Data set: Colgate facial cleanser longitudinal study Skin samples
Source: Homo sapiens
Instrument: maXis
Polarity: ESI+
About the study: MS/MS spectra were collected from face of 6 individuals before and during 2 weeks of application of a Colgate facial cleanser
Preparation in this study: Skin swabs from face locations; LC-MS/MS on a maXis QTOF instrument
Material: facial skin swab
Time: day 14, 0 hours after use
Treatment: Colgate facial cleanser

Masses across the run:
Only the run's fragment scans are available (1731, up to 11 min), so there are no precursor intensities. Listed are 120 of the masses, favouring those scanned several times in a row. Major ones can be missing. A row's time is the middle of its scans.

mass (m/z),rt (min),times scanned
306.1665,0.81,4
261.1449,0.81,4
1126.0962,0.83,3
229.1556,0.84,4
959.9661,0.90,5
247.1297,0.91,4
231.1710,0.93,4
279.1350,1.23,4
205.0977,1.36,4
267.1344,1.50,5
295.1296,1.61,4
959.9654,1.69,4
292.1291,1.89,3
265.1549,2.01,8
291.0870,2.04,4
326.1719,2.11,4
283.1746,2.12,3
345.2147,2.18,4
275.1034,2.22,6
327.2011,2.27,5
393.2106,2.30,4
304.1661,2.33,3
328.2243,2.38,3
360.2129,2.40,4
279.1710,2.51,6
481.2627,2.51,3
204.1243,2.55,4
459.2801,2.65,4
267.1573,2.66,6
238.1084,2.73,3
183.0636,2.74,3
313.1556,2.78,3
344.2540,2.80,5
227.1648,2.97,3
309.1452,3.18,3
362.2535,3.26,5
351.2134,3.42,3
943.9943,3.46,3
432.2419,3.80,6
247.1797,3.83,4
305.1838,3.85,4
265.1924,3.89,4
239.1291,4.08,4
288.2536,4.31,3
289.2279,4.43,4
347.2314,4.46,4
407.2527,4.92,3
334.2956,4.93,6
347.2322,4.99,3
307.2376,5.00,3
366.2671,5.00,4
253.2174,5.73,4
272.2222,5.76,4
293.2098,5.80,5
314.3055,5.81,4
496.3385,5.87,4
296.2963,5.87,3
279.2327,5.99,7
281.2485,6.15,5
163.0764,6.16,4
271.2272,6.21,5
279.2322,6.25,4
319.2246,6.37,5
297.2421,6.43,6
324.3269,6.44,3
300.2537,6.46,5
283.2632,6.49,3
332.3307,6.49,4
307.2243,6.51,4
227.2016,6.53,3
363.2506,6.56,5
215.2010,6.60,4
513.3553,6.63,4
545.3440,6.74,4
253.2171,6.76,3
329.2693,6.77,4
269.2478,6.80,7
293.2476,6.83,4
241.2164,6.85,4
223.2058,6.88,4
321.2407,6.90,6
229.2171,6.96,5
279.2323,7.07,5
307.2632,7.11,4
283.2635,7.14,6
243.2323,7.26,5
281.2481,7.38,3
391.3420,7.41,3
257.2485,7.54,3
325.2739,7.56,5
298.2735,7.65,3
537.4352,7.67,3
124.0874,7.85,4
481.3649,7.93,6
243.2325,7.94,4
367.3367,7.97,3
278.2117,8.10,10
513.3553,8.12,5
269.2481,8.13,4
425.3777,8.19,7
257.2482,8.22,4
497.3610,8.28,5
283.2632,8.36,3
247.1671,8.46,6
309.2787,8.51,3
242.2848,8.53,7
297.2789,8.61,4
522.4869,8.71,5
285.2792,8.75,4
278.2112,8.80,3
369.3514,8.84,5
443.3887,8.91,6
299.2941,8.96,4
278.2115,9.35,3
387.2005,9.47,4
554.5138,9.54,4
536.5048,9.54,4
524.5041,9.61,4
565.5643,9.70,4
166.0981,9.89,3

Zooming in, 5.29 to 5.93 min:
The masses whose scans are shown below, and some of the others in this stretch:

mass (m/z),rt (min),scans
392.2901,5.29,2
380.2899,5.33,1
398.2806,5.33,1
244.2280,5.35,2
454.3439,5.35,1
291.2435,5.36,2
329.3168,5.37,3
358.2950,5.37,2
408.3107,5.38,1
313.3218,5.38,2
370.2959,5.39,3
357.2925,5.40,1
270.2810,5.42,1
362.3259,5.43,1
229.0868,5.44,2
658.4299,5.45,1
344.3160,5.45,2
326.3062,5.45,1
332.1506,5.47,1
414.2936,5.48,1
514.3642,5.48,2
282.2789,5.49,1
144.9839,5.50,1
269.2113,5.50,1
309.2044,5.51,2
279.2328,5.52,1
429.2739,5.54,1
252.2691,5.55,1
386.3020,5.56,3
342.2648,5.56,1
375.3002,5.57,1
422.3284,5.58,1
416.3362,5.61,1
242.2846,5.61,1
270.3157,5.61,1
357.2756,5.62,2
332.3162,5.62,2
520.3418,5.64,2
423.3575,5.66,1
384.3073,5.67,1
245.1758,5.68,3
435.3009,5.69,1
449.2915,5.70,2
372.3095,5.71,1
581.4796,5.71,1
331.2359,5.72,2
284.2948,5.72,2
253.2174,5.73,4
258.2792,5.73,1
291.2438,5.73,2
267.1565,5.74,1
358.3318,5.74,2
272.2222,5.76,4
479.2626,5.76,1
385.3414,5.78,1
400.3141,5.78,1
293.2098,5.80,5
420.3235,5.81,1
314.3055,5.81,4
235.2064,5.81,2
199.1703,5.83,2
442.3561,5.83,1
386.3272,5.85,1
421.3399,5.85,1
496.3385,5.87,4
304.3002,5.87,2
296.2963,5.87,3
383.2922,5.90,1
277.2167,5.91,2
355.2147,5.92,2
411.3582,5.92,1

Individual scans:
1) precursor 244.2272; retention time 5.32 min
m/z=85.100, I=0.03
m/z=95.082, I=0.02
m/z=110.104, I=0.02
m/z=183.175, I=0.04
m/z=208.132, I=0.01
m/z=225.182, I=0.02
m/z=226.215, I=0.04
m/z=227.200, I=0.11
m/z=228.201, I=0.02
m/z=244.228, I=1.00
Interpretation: [M+H]+ of C14H29NO2; a weak lead is N-lauroylethanolamine, CCCCCCCCCCCC(=O)NCCO or something close to it. A better scan would help confirm this.
Fragment ions:
  183.175: C12H23O+ (loss of C2H7NO)
  226.215: C14H28NO+ (loss of H2O)
  227.200: C14H27O2+ (loss of NH3)
  244.228: C14H30NO2+ precursor

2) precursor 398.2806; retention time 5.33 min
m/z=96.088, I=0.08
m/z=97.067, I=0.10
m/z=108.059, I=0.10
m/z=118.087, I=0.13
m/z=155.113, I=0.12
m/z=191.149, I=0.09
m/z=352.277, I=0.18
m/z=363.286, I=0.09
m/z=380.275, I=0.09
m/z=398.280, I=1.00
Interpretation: Precursor loses CH2O2 to 352.277. Small ions: 118.087 C5H12NO2+.

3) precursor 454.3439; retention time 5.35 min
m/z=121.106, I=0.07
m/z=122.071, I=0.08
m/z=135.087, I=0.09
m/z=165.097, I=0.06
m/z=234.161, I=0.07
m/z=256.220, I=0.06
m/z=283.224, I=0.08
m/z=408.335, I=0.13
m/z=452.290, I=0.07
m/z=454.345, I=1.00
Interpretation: Unassigned.

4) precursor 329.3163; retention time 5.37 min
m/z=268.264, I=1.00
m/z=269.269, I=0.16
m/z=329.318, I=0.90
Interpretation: Likely formula C19H40N2O2 ([M+H]+, ion C19H41N2O2+). A better scan would help confirm this.
Possible structures for C19H40N2O2 [M+H]+ (probability):
  N,N-dimethyl-3-(tetradecanoylamino)propan-1-amine oxide, CCCCCCCCCCCCCC(=O)NCCC[N+](C)(C)[O-]: 42%
  other: 58%
Fragment ions:
  268.264: C17H34NO+ (loss of C2H7NO)
  329.318: C19H41N2O2+ precursor

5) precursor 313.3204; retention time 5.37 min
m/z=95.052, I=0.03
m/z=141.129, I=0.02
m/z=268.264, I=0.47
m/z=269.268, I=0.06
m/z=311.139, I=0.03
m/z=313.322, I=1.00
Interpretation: Likely formula C19H40N2O ([M+H]+, ion C19H41N2O+). A better scan would help confirm this.
Possible structures for C19H40N2O [M+H]+ (probability):
  N-[3-(dimethylamino)propyl]tetradecanamide, CCCCCCCCCCCCCC(=O)NCCCN(C)C: 10%
  other: 90%
Fragment ions:
  268.264: C17H34NO+ (loss of C2H7N)
  313.322: C19H41N2O+ precursor

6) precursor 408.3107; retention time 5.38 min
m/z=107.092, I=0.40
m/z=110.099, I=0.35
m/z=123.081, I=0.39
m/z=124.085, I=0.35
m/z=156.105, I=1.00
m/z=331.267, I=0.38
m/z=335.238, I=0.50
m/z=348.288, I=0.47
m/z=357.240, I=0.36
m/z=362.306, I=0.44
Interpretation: Best ion formula, uncertain: C24H42NO4+.

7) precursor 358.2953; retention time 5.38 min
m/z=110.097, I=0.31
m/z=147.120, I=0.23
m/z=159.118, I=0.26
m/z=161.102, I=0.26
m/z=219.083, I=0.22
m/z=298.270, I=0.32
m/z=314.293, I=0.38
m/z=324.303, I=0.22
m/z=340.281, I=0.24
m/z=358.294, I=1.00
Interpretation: Best ion formula, uncertain: C20H40NO4+. A better scan would help confirm this. Much of the strong signal is not assigned to this ion.

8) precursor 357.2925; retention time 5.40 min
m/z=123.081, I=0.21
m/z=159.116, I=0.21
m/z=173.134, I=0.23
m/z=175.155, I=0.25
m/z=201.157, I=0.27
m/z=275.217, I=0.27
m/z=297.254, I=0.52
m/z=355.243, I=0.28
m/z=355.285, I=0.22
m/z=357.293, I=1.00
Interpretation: Not annotated.

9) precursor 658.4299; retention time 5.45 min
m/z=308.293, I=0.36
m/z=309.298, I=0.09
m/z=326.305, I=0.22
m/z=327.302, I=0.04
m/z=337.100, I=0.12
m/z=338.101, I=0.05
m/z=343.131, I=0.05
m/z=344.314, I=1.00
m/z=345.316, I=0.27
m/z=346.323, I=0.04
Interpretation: Candidate ion formulas, none certain: C38H60NO8+, score 0.40.

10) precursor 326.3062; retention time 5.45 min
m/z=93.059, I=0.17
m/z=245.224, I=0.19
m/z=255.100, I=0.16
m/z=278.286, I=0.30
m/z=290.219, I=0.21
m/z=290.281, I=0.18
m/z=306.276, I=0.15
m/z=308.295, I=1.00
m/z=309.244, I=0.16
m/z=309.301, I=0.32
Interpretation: Likely formula C20H39NO2 ([M+H]+, ion C20H40NO2+).

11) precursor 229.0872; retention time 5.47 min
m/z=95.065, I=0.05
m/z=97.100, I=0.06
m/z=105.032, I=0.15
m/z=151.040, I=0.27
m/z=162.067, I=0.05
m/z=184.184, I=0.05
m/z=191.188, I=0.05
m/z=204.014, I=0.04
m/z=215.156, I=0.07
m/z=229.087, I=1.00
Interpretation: Best ion formula, uncertain: C14H13O3+.

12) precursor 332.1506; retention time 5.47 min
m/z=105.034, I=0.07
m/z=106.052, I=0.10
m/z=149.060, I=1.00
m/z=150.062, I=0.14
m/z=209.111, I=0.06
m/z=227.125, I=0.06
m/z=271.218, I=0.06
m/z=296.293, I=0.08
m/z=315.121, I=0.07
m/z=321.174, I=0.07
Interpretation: Likely formula C18H18O5 ([M+NH4]+, ion C18H22NO5+). A better scan would help confirm this.
Possible structures for C18H18O5 [M+NH4]+ (probability):
  Diethylene glycol dibenzoate, O=C(OCCOCCOC(=O)c1ccccc1)c1ccccc1: 32%
  other: 68%
Fragment ions:
  105.034: C7H5O+
  149.060: C9H9O2+ (loss of C9H13NO3)
  315.121: C18H19O5+ (loss of NH3)

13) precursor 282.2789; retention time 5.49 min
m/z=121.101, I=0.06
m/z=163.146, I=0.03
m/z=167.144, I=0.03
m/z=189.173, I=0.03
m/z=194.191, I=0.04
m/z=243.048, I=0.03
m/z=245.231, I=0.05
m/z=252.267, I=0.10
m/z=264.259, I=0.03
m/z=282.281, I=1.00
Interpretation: Likely formula C18H35NO ([M+H]+, ion C18H36NO+).

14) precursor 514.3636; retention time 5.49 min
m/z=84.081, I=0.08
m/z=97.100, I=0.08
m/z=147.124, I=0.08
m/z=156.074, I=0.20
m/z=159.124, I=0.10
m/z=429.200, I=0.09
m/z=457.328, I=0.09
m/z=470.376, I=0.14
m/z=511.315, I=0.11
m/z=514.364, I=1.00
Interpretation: Precursor loses CO2 to 470.376. Small ions: 147.124 C5H15N4O+, 84.081 C5H10N+. Possible markers: 84.081 (lysine or pipecolate immonium).

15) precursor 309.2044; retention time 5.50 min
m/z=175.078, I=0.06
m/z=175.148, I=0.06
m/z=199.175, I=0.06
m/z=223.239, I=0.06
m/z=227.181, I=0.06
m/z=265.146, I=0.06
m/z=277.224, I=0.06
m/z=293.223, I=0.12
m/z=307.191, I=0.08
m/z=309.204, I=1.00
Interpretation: Best ion formula, uncertain: C18H29O4+. A better scan would help confirm this.

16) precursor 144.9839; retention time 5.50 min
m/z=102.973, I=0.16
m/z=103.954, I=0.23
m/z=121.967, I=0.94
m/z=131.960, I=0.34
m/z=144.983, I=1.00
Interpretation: Reads as chromium adduct ion (CrC2H7NO3+).

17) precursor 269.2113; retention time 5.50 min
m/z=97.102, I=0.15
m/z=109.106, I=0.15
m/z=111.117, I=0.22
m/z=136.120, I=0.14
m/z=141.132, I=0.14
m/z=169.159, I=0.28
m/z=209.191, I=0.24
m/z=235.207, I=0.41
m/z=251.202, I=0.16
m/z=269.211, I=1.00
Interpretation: Best ion formula, uncertain: C16H29O3+.

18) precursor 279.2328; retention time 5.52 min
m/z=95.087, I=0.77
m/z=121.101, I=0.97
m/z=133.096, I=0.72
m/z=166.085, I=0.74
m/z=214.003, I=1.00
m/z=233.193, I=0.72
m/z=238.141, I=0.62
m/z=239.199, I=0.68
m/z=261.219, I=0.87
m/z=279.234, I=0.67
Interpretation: Ion formula C18H31O2+; adduct and structure open. A better scan would help confirm this.

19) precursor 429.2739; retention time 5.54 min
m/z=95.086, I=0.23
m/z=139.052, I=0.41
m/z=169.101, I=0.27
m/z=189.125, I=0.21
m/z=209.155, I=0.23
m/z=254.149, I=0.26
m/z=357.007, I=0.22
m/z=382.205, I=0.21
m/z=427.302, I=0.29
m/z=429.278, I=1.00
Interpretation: Small ions: 169.101 C13H13+, 95.086 C7H11+.

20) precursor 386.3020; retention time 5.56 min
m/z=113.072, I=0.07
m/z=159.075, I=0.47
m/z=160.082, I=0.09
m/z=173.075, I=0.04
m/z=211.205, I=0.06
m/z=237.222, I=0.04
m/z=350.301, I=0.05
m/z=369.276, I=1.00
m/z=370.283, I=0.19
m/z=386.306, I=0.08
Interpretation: [M+H]+ of C20H39N3O4; a weak lead is Citrulline-C14:0, CCCCCCCCCCCCCC(=O)NC(CCCNC(N)=O)C(=O)O or something close to it. This structure is predicted, not taken from a compound database. Likely class: Carboxylic acids and derivatives.
Fragment ions:
  113.072: C5H9N2O+
  159.075: C6H11N2O3+
  211.205: C14H27O+ (loss of C6H13N3O3)
  237.222: C16H29O+ (loss of C4H11N3O3)
  369.276: C20H37N2O4+ (loss of NH3)

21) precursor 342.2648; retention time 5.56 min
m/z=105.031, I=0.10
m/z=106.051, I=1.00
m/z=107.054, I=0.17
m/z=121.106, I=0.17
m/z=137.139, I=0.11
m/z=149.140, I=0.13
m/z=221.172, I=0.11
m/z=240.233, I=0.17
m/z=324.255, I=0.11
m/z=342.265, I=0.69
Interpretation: Best ion formula, uncertain: C19H36NO4+.
Fragment ions:
  106.051: C3H8NO3+
  240.233: C15H30NO+ (loss of C4H6O3)
  324.255: C19H34NO3+ (loss of H2O)
  342.265: C19H36NO4+ precursor

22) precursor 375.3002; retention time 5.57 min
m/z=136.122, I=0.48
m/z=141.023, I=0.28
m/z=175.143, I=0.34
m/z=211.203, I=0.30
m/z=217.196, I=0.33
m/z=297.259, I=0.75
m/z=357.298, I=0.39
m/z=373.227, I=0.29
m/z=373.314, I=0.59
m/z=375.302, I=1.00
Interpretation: No annotation.

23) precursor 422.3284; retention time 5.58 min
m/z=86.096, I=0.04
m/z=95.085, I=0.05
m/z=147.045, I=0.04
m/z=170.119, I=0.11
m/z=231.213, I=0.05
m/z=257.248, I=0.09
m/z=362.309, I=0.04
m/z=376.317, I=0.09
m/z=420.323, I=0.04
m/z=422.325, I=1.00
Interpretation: Best ion formula, uncertain: C25H44NO4+. A better scan would help confirm this.

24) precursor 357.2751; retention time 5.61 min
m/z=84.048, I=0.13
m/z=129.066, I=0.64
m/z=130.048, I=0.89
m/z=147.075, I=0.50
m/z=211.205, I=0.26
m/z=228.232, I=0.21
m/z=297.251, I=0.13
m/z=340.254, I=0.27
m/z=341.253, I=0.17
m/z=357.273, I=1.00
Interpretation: [M+H]+ of C19H36N2O4; a weak lead is Gln-C14:0, CCCCCCCCCCCCCC(=O)NC(CCC(N)=O)C(=O)O or something close to it. Likely class: Carboxylic acids and derivatives.
Fragment ions:
  129.066: C5H9N2O2+
  147.075: C5H11N2O3+
  211.205: C14H27O+ (loss of C5H10N2O3)
  228.232: C14H30NO+ (loss of C5H7NO3)
  297.251: C17H33N2O2+ (loss of C2H4O2)
  357.273: C19H37N2O4+ precursor

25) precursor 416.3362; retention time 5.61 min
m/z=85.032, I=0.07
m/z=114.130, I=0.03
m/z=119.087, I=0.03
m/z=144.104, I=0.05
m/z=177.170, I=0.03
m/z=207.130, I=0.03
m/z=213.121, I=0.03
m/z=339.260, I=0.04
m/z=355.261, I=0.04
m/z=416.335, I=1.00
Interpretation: Best ion formula, uncertain: C23H46NO5+. A better scan would help confirm this.

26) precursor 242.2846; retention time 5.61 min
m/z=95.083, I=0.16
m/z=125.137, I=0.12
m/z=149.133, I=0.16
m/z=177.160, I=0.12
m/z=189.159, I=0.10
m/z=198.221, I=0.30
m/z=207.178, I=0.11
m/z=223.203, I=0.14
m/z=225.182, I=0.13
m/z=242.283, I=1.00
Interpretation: Best ion formula, uncertain: C16H36N+.

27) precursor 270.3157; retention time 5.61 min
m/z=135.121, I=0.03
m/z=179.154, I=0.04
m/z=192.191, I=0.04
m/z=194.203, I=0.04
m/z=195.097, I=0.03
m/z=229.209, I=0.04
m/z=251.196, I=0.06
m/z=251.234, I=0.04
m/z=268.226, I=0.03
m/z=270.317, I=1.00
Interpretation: Best ion formula, uncertain: C18H40N+.

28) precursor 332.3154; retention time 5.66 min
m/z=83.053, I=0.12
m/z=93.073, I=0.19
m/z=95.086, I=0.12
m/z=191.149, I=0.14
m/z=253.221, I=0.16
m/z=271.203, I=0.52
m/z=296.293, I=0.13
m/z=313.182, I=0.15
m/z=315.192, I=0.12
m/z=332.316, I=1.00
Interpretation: Best ion formula, uncertain: C19H42NO3+. Much of the strong signal is not assigned to this ion.

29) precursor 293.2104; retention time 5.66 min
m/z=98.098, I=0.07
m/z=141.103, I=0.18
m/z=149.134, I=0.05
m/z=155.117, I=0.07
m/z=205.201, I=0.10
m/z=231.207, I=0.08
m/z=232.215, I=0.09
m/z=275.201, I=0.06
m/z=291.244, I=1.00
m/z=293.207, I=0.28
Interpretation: Best ion formula, uncertain: C18H29O3+. A better scan would help confirm this. Much of the strong signal is not assigned to this ion.

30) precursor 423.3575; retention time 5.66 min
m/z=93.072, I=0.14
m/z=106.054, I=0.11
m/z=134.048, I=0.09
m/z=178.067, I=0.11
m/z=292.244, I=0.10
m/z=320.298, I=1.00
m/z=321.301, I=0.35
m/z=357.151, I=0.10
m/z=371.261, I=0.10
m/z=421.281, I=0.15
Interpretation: Best ion formula, uncertain: C25H47N2O3+. Much of the strong signal is not assigned to this ion.

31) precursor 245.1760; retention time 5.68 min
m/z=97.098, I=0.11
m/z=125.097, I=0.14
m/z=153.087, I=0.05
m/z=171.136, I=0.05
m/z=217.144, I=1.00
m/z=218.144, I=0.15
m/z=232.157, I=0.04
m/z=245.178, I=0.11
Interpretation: Likely formula C13H24O4 ([M+H]+, ion C13H25O4+). A better scan would help confirm this.
Possible structures for C13H24O4 [M+H]+ (probability):
  Diethyl azelate, CCOC(=O)CCCCCCCC(=O)OCC: 10%
  diethyl 2-hexylpropanedioate, CCCCCCC(C(=O)OCC)C(=O)OCC: 4%
  other: 86%
Fragment ions:
  125.097: C8H13O+ (loss of C5H12O3)
  217.144: C11H21O4+ (loss of C2H4)

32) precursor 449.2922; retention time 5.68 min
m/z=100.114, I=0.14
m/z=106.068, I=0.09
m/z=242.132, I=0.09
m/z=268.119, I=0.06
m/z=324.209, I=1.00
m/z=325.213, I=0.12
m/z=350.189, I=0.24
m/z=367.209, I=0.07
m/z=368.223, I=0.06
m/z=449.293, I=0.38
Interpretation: Best ion formula, uncertain: C27H37N4O2+.
Possible structures for C27H36N4O2 [M+H]+ (probability):
  O=C(Nc1ccc(Cc2ccc(NC(=O)NC3CCCCC3)cc2)cc1)NC1CCCCC1: 38%
  other: 62%
Fragment ions:
  324.209: C20H26N3O+ (loss of C7H11NO)
  350.189: C21H24N3O2+ (loss of C6H13N)
  449.293: C27H37N4O2+ precursor

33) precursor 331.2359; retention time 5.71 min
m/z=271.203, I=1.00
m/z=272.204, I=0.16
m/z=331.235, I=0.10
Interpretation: Candidate ion formulas, none certain: C20H31N2O2+, score 0.26.

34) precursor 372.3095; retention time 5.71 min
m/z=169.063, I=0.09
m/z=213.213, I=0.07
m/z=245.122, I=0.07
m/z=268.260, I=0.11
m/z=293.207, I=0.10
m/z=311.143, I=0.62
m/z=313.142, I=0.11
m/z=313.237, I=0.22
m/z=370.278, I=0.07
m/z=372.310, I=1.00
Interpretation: Best ion formula, uncertain: C21H42NO4+.

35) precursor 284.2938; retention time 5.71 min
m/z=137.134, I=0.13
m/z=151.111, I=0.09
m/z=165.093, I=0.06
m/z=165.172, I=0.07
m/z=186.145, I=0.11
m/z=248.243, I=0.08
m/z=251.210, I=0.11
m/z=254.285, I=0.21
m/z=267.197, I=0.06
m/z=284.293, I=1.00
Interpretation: Likely formula C18H37NO ([M+H]+, ion C18H38NO+).

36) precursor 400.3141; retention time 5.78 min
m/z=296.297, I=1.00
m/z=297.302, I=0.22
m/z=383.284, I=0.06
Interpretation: Candidate ion formulas, none certain: C21H42N3O4+, score 0.70. If right, neutral C21H41N3O4, [M+H]+.

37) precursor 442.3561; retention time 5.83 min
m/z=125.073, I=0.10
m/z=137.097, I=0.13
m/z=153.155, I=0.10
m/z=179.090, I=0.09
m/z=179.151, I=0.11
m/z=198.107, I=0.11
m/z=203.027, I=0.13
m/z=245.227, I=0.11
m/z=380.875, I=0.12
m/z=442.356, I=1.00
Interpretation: Small ions: 137.097 C9H13O+.

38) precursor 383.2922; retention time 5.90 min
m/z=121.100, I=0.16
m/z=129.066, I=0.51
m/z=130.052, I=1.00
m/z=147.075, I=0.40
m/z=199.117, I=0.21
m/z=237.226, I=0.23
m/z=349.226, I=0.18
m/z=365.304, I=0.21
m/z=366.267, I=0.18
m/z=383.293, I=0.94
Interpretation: Tentatively the lipid FA 16:1 amide of glutamine (C21H38N2O4, [M+H]+).

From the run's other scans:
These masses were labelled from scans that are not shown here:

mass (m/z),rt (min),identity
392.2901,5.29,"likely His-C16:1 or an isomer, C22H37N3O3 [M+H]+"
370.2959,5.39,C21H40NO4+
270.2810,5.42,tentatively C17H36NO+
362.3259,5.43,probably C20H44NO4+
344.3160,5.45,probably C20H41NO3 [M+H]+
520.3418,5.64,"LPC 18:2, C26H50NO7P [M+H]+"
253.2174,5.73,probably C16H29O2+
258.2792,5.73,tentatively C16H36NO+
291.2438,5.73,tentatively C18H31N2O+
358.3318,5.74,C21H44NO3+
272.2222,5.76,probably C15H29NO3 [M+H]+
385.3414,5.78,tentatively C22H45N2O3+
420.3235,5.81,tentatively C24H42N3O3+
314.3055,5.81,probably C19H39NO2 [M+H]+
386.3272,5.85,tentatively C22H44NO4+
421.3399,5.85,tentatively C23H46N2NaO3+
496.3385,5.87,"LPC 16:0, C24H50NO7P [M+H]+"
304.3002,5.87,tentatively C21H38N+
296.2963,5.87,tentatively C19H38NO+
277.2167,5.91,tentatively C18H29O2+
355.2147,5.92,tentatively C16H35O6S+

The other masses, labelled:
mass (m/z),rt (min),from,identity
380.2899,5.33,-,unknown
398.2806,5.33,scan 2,unknown
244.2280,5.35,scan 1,"tentatively N-lauroylethanolamine or an isomer, C14H29NO2 [M+H]+"
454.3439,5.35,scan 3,unknown
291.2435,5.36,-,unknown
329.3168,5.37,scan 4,probably C19H40N2O2 [M+H]+
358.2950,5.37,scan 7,tentatively C20H40NO4+ (the spectrum may be mixed)
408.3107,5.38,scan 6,tentatively C24H42NO4+
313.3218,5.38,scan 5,probably C19H40N2O [M+H]+
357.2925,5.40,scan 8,unknown
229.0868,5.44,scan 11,tentatively C14H13O3+
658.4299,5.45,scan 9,unknown
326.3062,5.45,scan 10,probably C20H39NO2 [M+H]+
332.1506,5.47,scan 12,probably C18H18O5 [M+NH4]+
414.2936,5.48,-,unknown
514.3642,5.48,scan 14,unknown
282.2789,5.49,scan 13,probably C18H35NO [M+H]+
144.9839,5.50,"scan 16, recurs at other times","probably a chromium adduct ion (perhaps background, or a peak's tail)"
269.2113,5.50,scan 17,tentatively C16H29O3+
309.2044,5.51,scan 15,tentatively C18H29O4+
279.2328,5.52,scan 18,probably C18H31O2+
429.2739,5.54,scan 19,unknown
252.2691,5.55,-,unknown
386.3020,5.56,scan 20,"tentatively Citrulline-C14:0 or an isomer, C20H39N3O4 [M+H]+"
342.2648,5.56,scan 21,tentatively C19H36NO4+
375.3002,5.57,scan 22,unknown
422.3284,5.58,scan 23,tentatively C25H44NO4+
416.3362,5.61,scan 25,tentatively C23H46NO5+
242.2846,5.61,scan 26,tentatively C16H36N+
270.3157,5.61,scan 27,tentatively C18H40N+
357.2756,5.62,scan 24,"tentatively Gln-C14:0 or an isomer, C19H36N2O4 [M+H]+"
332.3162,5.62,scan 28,tentatively C19H42NO3+ (the spectrum may be mixed)
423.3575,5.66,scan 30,tentatively C25H47N2O3+ (the spectrum may be mixed)
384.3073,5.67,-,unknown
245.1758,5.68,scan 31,probably C13H24O4 [M+H]+
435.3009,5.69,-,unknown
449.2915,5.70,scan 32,tentatively C27H37N4O2+
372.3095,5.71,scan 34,tentatively C21H42NO4+
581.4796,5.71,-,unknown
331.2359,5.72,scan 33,unknown
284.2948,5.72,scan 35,probably C18H37NO [M+H]+
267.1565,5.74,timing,probably [M+Na]+ of the molecule that gives 245.1758 (C13H24O4)
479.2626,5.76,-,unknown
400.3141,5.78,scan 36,unknown
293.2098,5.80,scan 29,tentatively C18H29O3+ (the spectrum may be mixed)
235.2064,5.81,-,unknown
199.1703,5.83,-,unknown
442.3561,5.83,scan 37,unknown
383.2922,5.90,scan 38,"tentatively FA 16:1 amide of glutamine, C21H38N2O4 [M+H]+"
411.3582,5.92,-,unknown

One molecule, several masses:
- At 5.68 min, 2 masses probably come from one molecule, C13H24O4: 245.1758 [M+H]+ and 267.1565 [M+Na]+.